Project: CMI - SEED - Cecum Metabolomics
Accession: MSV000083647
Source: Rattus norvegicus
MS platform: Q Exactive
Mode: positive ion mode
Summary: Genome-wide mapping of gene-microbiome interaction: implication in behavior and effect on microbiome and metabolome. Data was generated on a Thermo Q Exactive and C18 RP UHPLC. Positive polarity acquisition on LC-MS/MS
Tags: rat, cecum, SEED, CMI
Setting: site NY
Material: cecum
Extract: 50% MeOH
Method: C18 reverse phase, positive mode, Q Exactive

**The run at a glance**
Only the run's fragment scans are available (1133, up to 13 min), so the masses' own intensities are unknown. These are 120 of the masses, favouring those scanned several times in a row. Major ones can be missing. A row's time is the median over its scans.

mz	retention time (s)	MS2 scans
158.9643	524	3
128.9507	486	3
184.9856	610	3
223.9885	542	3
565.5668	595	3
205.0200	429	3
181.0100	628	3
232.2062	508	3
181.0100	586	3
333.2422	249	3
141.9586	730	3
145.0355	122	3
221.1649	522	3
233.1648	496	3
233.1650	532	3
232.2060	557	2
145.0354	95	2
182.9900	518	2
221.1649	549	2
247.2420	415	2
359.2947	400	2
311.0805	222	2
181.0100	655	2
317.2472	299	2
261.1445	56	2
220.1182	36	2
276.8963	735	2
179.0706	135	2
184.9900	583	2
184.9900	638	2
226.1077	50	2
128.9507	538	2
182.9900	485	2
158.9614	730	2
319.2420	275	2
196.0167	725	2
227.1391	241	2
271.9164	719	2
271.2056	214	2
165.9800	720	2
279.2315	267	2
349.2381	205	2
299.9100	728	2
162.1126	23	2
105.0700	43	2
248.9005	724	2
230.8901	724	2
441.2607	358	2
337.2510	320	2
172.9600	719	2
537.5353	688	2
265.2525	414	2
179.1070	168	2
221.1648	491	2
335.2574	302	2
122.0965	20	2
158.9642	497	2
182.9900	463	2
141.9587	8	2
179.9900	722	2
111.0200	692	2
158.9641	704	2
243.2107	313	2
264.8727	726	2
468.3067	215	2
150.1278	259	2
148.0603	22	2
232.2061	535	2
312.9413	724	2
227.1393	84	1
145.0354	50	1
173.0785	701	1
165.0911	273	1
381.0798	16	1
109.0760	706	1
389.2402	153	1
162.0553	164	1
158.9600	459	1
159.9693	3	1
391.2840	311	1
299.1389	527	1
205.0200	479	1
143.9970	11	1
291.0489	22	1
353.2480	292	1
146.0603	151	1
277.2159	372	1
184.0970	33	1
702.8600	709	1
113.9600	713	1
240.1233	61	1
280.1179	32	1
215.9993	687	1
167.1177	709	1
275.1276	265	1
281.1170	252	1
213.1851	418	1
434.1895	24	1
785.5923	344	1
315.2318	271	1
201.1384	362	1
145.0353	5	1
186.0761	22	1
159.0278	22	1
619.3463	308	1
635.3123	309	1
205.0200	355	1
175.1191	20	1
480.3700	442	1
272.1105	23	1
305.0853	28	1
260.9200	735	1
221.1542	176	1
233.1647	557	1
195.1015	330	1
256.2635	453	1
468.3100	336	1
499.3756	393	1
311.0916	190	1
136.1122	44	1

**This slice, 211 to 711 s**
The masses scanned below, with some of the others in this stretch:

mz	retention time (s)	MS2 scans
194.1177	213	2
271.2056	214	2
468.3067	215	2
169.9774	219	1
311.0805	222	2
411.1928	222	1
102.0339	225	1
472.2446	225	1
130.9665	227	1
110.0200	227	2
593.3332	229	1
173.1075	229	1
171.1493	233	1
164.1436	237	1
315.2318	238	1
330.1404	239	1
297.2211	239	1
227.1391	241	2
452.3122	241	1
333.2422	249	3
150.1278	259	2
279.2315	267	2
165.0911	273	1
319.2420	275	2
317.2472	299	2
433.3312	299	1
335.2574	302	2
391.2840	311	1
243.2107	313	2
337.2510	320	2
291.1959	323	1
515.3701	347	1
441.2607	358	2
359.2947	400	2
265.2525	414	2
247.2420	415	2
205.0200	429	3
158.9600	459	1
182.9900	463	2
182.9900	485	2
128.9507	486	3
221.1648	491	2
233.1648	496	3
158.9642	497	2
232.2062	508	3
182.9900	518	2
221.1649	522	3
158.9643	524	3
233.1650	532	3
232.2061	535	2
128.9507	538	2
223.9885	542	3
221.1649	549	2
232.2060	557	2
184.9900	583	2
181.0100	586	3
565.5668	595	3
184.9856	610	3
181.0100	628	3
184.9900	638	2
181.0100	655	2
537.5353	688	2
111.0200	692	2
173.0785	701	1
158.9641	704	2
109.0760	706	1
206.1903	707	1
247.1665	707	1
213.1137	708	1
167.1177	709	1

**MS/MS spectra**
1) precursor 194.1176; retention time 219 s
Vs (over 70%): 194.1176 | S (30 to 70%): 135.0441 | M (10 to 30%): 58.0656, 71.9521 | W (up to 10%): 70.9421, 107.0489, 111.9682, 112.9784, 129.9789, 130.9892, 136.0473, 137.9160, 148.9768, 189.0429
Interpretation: C11H16NO2+; most likely C11H16NO2 as [M]+. No structure assigned.
Annotated peaks: 194.1176 = C11H16NO2+ precursor | 135.0441 = C8H7O2+ loss of C3H9N | 107.0489 = C7H7O+ loss of C4H9NO | 58.0656 = C3H8N+
Structure candidates for C11H16NO2 [M]+, most likely first: (4-carboxyphenyl)methyl-trimethylazanium, C[N+](C)(C)Cc1ccc(C(=O)O)cc1: 0.48 | (3-carboxyphenyl)methyl-trimethylazanium, C[N+](C)(C)Cc1cccc(C(=O)O)c1: 0.03 | other: 0.49

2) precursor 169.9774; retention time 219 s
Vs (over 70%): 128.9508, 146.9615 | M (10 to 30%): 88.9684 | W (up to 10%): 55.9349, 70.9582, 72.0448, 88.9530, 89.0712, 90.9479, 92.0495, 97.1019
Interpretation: Reads as inorganic or metal-containing ion.

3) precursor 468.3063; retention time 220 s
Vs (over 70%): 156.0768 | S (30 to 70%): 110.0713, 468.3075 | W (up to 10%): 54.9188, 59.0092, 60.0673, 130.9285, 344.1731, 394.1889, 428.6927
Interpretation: Tentative composition C24H42N3O6+.
Annotated peaks: 468.3075 = C24H42N3O6+ precursor | 156.0768 = C6H10N3O2+ | 110.0713 = C5H8N3+

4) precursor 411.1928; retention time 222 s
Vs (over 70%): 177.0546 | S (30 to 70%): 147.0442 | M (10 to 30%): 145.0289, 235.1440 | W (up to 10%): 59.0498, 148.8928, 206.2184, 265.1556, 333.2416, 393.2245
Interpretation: [M+H]+ of C23H26N2O5, probably COc1cc(C=CC(=O)NCCCCNC(=O)C=Cc2ccc(O)cc2)ccc1O.
Annotated peaks: 265.1556 = C14H21N2O3+ | 235.1440 = C13H19N2O2+ from *NCCCCNC(=O)C=Cc1ccc(O)cc1 | 177.0546 = C10H9O3+ feruloyl acylium | 147.0442 = C9H7O2+ coumaroyl acylium | 145.0289 = C9H5O2+ | 59.0498 = C3H7O+
Structure candidates for C23H26N2O5 [M+H]+, most likely first: COc1cc(C=CC(=O)NCCCCNC(=O)C=Cc2ccc(O)cc2)ccc1O: 0.71 | Coumaroyl feruloylputrescine, COc1cc(C=CC(=O)N(CCCCN)C(=O)C=Cc2ccc(O)cc2)ccc1O: 0.04 | other: 0.25

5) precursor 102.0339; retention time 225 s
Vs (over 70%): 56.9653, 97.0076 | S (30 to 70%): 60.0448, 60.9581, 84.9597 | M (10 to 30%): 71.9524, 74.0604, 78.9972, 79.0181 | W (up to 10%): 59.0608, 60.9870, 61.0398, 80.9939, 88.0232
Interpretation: Unknown.

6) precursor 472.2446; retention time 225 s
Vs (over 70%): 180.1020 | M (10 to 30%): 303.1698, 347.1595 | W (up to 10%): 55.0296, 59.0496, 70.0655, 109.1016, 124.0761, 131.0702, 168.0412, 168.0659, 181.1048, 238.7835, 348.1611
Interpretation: Tentative composition C25H34N3O6+. Another ion of the same compound would help confirm this.
Annotated peaks: 347.1595 = C18H23N2O5+ | 303.1698 = C17H23N2O3+ | 180.1020 = C10H14NO2+ | 131.0702 = C6H11O3+ | 59.0496 = C3H7O+

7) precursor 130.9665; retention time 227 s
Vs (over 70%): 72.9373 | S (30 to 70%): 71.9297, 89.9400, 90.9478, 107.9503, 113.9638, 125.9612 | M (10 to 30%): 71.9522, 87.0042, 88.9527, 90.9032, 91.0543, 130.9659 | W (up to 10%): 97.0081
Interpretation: Reads as inorganic or metal-containing ion.

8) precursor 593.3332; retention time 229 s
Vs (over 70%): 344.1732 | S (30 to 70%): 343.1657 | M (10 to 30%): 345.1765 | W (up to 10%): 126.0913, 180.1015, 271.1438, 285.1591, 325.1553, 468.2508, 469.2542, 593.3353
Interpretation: C33H45N4O6+; most likely C33H44N4O6 as [M+H]+. No structure assigned.
Annotated peaks: 593.3353 = C33H45N4O6+ precursor | 344.1732 = C19H24N2O4+• | 343.1657 = C19H23N2O4+ | 285.1591 = C17H21N2O2+
Structure candidates for C33H44N4O6 [M+H]+, most likely first: CCC1=C(C)C(Cc2[nH]c(C=C3N=C(CC4NC(=O)C(C)C4CC)C(C)=C3CCC(=O)O)c(CCC(=O)O)c2C)NC1=O (in silico): 0.16 | other: 0.84

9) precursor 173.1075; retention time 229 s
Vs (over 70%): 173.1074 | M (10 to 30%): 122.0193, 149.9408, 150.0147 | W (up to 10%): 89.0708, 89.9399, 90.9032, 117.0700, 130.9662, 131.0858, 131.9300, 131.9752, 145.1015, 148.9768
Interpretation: Reads as inorganic or metal-containing ion. This scan alone may not settle the call.

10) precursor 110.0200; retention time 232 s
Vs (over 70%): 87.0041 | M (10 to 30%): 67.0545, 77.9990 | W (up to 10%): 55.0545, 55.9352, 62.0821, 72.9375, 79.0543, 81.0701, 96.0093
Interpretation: No annotation.

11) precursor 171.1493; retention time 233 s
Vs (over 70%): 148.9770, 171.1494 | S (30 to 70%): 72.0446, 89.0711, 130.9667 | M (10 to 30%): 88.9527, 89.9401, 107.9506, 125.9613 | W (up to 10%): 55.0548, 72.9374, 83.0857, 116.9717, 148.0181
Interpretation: Tentative composition C9H19N2O+. Much of the strong signal is not assigned to this ion.

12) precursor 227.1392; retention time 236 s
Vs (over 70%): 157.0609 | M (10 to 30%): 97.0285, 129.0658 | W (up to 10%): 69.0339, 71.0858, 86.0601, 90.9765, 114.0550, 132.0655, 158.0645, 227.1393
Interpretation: [M+H]+ of C11H18N2O3; best candidate, uncertain: pentobarbital, CCCC(C)C1(CC)C(=O)NC(=O)NC1=O.
Annotated peaks: 227.1393 = C11H19N2O3+ precursor | 157.0609 = C6H9N2O3+ loss of C5H10 | 129.0658 = C5H9N2O2+ loss of C6H10O | 114.0550 = C5H8NO2+ | 97.0285 = C5H5O2+ | 86.0601 = C4H8NO+ | 69.0339 = C4H5O+
Structure candidates for C11H18N2O3 [M+H]+, most likely first: pentobarbital, CCCC(C)C1(CC)C(=O)NC(=O)NC1=O: 0.56 | 5-ethyl-5-pentan-3-yl-1,3-diazinane-2,4,6-trione, CCC(CC)C1(CC)C(=O)NC(=O)NC1=O: 0.06 | Amobarbital, CCC1(CCC(C)C)C(=O)N=C(O)NC1=O: 0.06 | 5-ethyl-1-pentan-2-yl-1,3-diazinane-2,4,6-trione, CCCC(C)N1C(=O)NC(=O)C(CC)C1=O: 0.05 | other: 0.27

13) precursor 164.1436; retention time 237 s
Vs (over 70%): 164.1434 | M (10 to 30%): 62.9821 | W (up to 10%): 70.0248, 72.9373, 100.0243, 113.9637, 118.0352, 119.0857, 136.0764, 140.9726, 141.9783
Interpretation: Tentative composition C11H18N+.

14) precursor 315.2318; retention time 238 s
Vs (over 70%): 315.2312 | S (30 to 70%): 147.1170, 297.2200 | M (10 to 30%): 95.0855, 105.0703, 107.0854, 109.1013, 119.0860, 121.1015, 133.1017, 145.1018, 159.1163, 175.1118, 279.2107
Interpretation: Composition C21H31O2+; not identified further.
Annotated peaks: 315.2312 = C21H31O2+ precursor | 279.2107 = C21H27+ loss of 2 H2O | 175.1118 = C12H15O+ | 159.1163 = C12H15+ | 147.1170 = C11H15+ | 145.1018 = C11H13+ | 133.1017 = C10H13+ | 121.1015 = C9H13+ | 119.0860 = C9H11+ | 109.1013 = C8H13+ | 107.0854 = C8H11+ | 105.0703 = C8H9+ | 95.0855 = C7H11+

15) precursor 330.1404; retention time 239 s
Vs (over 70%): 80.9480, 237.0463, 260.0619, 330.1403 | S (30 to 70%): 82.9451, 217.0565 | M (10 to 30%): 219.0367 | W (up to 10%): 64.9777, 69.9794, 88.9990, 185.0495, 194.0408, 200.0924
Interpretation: Composition C12H20N5O6+; not identified further. Another ion of the same compound would help confirm this. Much of the strong signal is not assigned to this ion.

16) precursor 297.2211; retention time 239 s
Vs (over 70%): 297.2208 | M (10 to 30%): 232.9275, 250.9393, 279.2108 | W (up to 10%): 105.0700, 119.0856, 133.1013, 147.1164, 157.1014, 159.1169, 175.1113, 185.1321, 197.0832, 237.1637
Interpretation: Tentative composition C21H29O+.
Annotated peaks: 297.2208 = C21H29O+ precursor | 279.2108 = C21H27+ loss of H2O | 237.1637 = C18H21+ loss of C3H8O | 185.1321 = C14H17+ | 175.1113 = C12H15O+ | 159.1169 = C12H15+ | 157.1014 = C12H13+ | 147.1164 = C11H15+ | 133.1013 = C10H13+ | 119.0856 = C9H11+ | 105.0700 = C8H9+
Structure candidates for C21H28O [M+H]+, most likely first: CC(=O)C1=CCC2C3CC=C4C=CCCC4(C)C3CCC12C: 0.13 | C#CC1(O)CCC2C3CCC4=CCCCC4C3C(=C)CC21C: 0.05 | other: 0.82

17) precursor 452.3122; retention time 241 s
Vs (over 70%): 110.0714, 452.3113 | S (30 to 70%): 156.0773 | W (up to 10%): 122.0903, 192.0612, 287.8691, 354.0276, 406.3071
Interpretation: C24H42N3O5+; most likely C24H41N3O5 as [M+H]+. No structure assigned.
Annotated peaks: 452.3113 = C24H42N3O5+ precursor | 406.3071 = C23H40N3O3+ loss of CH2O2 | 192.0612 = C5H10N3O5+ | 156.0773 = C6H10N3O2+ | 110.0714 = C5H8N3+

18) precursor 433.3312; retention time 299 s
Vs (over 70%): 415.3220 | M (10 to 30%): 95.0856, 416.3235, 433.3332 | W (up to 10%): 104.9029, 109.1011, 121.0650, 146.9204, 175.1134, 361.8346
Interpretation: Tentative composition C27H45O4+.
Annotated peaks: 433.3332 = C27H45O4+ precursor | 415.3220 = C27H43O3+ loss of H2O | 121.0650 = C8H9O+ | 109.1011 = C8H13+ | 95.0856 = C7H11+

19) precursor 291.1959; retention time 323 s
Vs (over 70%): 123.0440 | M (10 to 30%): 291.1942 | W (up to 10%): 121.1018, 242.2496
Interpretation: Tentative composition C18H27O3+.
Annotated peaks: 291.1942 = C18H27O3+ precursor | 123.0440 = C7H7O2+ | 121.1018 = C9H13+

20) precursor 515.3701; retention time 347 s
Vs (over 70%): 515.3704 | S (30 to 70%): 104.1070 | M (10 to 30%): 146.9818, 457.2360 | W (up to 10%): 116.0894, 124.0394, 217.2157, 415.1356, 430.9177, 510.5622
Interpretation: By mass alone: 124.0394 C6H6NO2+, 104.1070 C5H14NO+.

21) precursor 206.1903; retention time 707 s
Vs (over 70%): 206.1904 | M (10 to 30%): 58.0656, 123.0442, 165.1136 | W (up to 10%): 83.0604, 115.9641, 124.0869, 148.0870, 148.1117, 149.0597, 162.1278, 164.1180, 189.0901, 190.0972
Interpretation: Tentative composition C14H24N+.

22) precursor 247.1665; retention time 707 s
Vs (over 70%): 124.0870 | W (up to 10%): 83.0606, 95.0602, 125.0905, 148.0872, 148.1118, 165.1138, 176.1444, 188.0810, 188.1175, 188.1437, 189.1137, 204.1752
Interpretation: Tentative composition C12H19N6+. Another ion of the same compound would help confirm this.
Annotated peaks: 124.0870 = C6H10N3+

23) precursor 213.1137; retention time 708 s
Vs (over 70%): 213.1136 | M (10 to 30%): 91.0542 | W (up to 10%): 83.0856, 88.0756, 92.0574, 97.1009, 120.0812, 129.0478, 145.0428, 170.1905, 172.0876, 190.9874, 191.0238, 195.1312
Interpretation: C12H13N4+; most likely C12H12N4 as [M+H]+. No structure assigned. This scan alone may not settle the call.
Annotated peaks: 213.1136 = C12H13N4+ precursor | 172.0876 = C10H10N3+ loss of C2H3N | 120.0812 = C8H10N+ loss of C4H3N3 | 91.0542 = C7H7+
Structure candidates for C12H12N4 [M+H]+, most likely first: 5-Amino-1-benzyl-3-methyl-1H-pyrazole-4-carbonitrile, Cc1nn(Cc2ccccc2)c(N)c1C#N: 0.10 | other: 0.90

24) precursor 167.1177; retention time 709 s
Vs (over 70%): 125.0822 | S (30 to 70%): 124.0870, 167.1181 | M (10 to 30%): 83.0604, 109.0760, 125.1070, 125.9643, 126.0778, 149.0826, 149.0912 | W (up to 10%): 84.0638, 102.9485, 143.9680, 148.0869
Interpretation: Tentative composition C9H15N2O+. This spectrum alone may not be enough to confirm it.

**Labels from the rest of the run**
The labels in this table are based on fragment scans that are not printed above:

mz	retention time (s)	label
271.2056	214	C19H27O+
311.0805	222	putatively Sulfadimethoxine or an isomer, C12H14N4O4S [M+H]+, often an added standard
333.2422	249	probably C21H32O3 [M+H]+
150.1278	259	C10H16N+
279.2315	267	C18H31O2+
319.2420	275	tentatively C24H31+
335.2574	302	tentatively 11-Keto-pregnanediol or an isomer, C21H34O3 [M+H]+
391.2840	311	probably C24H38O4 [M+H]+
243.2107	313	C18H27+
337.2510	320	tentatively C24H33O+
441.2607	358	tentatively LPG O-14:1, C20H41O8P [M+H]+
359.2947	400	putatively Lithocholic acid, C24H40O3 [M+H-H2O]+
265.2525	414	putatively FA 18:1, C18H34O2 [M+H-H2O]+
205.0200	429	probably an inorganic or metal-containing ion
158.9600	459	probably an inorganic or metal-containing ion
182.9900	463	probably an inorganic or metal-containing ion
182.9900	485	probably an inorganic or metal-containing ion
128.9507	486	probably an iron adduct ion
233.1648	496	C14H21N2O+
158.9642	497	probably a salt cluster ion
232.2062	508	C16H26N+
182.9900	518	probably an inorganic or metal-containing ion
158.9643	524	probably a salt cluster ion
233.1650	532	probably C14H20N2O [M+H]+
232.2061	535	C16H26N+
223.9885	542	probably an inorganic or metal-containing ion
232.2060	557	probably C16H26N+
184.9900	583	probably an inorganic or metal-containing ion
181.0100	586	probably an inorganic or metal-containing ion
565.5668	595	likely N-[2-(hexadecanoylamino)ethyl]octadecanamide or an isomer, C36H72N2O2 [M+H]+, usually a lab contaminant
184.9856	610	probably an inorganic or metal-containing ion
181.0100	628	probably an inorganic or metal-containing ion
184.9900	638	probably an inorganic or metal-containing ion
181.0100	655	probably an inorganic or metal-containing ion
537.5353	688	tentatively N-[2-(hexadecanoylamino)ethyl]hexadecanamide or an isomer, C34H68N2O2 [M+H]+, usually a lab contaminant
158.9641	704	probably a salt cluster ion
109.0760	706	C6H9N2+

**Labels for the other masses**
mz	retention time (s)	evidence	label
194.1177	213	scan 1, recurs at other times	probably C11H16NO2 [M]+ (perhaps background, or a peak's tail)
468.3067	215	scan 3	tentatively C24H42N3O6+
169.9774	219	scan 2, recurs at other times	probably an inorganic or metal-containing ion (perhaps background, or a peak's tail)
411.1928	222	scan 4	likely COc1cc(C=CC(=O)NCCCCNC(=O)C=Cc2ccc(O)cc2)ccc1O, C23H26N2O5 [M+H]+
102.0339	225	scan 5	unknown
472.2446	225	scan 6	tentatively C25H34N3O6+
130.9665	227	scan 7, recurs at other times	probably an inorganic or metal-containing ion (perhaps background, or a peak's tail)
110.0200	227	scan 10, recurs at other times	unknown (perhaps background, or a peak's tail)
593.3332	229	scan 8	probably C33H44N4O6 [M+H]+
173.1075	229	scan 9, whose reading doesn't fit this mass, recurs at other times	unknown (perhaps background, or a peak's tail)
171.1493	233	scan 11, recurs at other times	tentatively C9H19N2O+ (the spectrum may be mixed) (perhaps background, or a peak's tail)
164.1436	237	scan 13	tentatively C11H18N+
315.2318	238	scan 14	C21H31O2+
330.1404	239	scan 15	probably C12H20N5O6+ (the spectrum may be mixed)
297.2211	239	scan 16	tentatively C21H29O+
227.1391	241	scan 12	tentatively pentobarbital, C11H18N2O3 [M+H]+
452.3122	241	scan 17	probably C24H41N3O5 [M+H]+
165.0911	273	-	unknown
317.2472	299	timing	probably [M+H-H2O]+ of the molecule that gives 335.2574 (tentatively 11-Keto-pregnanediol or an isomer)
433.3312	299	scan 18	tentatively C27H45O4+
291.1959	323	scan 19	tentatively C18H27O3+
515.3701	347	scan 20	unknown
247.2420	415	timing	probably [M+H-2H2O]+ of the molecule that gives 265.2525 (putatively FA 18:1)
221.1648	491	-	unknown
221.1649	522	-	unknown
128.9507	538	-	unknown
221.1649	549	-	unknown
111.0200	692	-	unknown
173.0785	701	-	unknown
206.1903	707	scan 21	tentatively C14H24N+
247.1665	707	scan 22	tentatively C12H19N6+
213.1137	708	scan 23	probably C12H12N4 [M+H]+
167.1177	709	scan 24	tentatively C9H15N2O+

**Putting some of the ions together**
- At 302 s, 2 masses probably come from one molecule, tentatively 11-Keto-pregnanediol or an isomer (C21H34O3): 335.2574 [M+H]+ and 317.2472 [M+H-H2O]+.
- At 414 s, 2 masses probably come from one molecule, putatively FA 18:1 (C18H34O2): 265.2525 [M+H-H2O]+ and 247.2420 [M+H-2H2O]+.